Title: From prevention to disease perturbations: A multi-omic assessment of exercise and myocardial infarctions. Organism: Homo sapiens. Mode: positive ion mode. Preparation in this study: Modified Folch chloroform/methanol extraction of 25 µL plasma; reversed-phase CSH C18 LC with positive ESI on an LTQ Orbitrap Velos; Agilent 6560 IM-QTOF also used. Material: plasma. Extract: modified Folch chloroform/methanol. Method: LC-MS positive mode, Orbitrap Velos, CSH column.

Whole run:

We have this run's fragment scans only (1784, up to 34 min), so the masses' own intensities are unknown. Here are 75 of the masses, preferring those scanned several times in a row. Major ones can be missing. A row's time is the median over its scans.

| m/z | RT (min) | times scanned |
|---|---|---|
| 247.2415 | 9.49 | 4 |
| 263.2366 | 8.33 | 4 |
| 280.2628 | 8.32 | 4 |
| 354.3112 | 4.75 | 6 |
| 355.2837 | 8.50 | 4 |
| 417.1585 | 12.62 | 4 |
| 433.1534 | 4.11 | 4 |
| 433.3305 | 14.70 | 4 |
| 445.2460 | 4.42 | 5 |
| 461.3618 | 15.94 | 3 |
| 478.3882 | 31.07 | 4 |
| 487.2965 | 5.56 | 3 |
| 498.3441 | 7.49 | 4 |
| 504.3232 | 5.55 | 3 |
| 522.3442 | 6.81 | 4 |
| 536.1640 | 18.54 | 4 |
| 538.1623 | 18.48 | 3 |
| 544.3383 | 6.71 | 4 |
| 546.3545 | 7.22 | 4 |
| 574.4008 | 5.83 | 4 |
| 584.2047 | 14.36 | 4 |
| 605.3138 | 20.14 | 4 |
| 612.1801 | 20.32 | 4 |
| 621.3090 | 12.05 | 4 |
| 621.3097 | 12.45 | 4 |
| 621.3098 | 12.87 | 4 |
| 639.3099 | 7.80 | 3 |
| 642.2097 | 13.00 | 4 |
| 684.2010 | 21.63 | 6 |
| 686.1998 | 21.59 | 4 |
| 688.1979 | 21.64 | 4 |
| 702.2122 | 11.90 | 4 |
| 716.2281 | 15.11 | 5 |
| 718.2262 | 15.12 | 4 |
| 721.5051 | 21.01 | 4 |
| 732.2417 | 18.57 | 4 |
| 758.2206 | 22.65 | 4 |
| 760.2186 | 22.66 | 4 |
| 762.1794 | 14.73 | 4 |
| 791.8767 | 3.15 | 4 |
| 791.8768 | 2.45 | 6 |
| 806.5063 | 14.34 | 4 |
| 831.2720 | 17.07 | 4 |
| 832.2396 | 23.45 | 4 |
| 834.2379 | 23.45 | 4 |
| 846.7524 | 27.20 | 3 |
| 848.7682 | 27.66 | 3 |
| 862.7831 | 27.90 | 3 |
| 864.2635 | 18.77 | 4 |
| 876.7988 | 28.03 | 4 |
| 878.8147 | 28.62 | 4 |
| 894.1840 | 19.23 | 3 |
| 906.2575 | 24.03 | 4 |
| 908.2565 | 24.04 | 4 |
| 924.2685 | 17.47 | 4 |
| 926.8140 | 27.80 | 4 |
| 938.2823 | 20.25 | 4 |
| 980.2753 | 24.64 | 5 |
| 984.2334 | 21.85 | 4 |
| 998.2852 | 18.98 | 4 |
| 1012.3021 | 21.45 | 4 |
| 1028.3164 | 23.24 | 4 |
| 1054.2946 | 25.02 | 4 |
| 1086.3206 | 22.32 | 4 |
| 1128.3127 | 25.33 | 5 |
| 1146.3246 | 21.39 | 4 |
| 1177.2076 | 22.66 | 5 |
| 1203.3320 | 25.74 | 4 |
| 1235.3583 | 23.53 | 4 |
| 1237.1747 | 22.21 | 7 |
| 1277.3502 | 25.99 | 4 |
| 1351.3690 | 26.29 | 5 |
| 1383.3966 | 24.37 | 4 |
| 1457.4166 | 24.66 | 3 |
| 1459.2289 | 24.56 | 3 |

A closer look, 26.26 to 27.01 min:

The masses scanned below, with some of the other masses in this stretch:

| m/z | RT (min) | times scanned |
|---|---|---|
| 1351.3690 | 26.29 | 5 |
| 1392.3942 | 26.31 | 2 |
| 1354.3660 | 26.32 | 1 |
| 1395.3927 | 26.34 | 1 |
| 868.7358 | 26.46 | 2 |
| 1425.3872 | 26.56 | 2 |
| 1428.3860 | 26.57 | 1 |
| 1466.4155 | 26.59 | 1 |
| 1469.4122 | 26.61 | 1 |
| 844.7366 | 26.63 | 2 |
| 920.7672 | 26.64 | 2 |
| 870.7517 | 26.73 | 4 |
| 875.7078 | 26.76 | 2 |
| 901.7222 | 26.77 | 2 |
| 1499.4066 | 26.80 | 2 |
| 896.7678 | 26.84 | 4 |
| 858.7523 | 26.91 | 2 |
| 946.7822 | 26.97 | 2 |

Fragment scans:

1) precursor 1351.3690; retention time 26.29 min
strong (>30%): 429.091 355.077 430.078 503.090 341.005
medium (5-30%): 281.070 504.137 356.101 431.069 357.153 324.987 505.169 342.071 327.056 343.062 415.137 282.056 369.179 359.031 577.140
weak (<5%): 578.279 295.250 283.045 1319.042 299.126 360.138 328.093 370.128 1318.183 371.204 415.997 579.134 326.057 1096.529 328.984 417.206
Reads as siloxane background ion. This scan alone may not settle the call. Estimated probability 0.93.

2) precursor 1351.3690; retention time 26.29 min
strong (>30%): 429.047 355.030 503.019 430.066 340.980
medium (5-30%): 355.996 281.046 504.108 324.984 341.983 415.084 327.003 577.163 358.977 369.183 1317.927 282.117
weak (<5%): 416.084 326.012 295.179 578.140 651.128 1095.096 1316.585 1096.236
Reads as siloxane background ion. This scan alone may not settle the call. Estimated probability 0.93.

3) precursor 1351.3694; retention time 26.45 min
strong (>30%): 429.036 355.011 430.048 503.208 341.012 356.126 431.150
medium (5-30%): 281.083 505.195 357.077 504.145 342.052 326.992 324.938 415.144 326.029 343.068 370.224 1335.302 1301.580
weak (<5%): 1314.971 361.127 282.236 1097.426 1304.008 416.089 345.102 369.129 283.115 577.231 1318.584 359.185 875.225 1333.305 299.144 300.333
Reads as siloxane background ion. This scan alone may not settle the call. Estimated probability 0.93.

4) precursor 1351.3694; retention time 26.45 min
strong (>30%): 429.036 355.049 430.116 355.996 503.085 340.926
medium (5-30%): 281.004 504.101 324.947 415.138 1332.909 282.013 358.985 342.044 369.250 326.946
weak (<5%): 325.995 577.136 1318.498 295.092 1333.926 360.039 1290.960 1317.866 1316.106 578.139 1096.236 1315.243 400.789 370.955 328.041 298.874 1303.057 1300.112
Reads as siloxane background ion. This scan alone may not settle the call. Estimated probability 0.93.

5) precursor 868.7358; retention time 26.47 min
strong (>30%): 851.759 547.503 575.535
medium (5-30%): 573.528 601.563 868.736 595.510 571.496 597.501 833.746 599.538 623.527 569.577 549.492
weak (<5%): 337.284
Tentative composition C55H98NO6+. Much of the strong signal is not assigned to this ion.

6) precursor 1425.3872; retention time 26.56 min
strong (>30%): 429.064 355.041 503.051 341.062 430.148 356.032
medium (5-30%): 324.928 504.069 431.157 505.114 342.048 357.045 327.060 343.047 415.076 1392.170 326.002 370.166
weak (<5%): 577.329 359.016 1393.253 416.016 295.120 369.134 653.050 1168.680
Reads as siloxane background ion. This scan alone may not settle the call. Estimated probability 0.93.

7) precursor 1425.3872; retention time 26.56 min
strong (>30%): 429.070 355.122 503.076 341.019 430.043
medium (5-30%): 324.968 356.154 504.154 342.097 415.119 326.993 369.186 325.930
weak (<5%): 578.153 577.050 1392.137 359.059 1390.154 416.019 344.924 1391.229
Reads as siloxane background ion. This scan alone may not settle the call. Estimated probability 0.93.

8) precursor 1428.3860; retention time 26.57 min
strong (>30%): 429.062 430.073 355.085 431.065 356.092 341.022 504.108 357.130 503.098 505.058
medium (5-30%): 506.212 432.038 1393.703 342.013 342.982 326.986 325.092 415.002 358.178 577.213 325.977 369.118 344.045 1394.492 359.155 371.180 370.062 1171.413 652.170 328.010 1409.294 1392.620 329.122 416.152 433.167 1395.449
Reads as siloxane background ion. This scan alone may not settle the call. Estimated probability 0.93.

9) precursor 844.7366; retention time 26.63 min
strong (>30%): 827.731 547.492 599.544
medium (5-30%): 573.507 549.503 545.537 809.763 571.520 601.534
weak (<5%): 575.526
Tentative composition C53H98NO6+.

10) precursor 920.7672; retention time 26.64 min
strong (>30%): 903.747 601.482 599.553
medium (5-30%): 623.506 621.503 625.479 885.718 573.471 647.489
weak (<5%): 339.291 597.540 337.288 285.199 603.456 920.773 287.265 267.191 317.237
C59H102NO6+; most likely C59H98O6 as [M+NH4]+. No structure assigned. Estimated probability 0.91. Class: Glycerolipids.
Annotated peaks:
920.773: C59H102NO6+ (precursor)
903.747: C59H99O6+ (loss of NH3)
623.506: C41H67O4+
601.482: C38H65O5+
599.553: C44H71+
597.540: C44H69+
339.291: C21H39O3+
337.288: C25H37+

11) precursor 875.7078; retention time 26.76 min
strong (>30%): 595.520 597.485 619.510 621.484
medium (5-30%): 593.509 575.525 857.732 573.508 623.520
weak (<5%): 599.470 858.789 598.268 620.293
C55H96NaO6+; most likely C55H96O6 as [M+Na]+. No structure assigned. Estimated probability 0.91. Class: Glycerolipids. This scan alone may not settle the call.
Annotated peaks:
623.520: C36H72NaO6+
621.484: C39H66NaO4+
619.510: C42H67O3+
593.509: C35H70NaO5+
575.525: C34H71O6+
573.508: C34H69O6+

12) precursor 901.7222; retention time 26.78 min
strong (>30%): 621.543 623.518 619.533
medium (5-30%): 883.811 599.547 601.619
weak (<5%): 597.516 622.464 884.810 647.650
C57H98NaO6+; most likely C57H98O6 as [M+Na]+. No structure assigned. Estimated probability 0.92. Class: Glycerolipids. This scan alone may not settle the call.
Annotated peaks:
623.518: C43H68NaO+

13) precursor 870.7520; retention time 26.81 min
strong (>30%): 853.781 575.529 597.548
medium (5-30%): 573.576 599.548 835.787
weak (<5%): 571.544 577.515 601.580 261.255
Appears at about the same time as scan 11, and together they fit one molecule, C55H96O6, as [M+Na]+ there and [M+NH4]+ here. So this ion is probably C55H100NO6+.

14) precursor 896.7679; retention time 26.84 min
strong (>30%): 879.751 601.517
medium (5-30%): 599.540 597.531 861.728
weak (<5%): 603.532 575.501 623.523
Appears at about the same time as scan 12, and the two masses fit one molecule, C57H98O6, as [M+Na]+ there and [M+NH4]+ here. That would make the ion C57H102NO6+.

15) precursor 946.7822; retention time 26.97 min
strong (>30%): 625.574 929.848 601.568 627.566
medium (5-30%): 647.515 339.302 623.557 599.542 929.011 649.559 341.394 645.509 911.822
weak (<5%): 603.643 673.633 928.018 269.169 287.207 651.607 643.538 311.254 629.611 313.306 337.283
Tentative composition C61H104NO6+.
Annotated peaks:
673.633: C41H85O6+
645.509: C40H69O6+
625.574: C39H77O5+
623.557: C46H71+
603.643: C42H83O+
601.568: C44H73+

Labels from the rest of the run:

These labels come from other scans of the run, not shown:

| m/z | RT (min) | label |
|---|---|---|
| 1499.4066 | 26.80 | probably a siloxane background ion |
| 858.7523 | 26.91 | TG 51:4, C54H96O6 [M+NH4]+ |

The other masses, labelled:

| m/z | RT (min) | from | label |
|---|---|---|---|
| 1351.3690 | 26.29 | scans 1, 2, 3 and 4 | probably a siloxane background ion |
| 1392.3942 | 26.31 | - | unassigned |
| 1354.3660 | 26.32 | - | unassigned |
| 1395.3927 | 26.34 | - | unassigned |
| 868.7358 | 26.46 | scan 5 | tentatively C55H98NO6+ (the spectrum may be mixed) |
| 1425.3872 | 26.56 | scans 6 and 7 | probably a siloxane background ion |
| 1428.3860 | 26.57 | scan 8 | probably a siloxane background ion |
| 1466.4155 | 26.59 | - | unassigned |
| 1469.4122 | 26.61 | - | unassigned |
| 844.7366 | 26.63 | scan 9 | tentatively C53H98NO6+ |
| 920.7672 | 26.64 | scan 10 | probably C59H98O6 [M+NH4]+ |
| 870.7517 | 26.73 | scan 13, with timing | probably [M+NH4]+ of the molecule that gives 875.7078 (C55H96O6) |
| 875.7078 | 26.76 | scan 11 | probably C55H96O6 [M+Na]+ |
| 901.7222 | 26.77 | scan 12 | probably C57H98O6 [M+Na]+ |
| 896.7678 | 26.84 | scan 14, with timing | probably [M+NH4]+ of the molecule that gives 901.7222 (C57H98O6) |
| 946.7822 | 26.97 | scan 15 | tentatively C61H104NO6+ |

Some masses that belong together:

- At 26.76 min, 2 masses probably come from one molecule, C55H96O6: 875.7078 [M+Na]+ and 870.7517 [M+NH4]+.
- At 26.77 min, 2 masses probably come from one molecule, C57H98O6: 901.7222 [M+Na]+ and 896.7678 [M+NH4]+.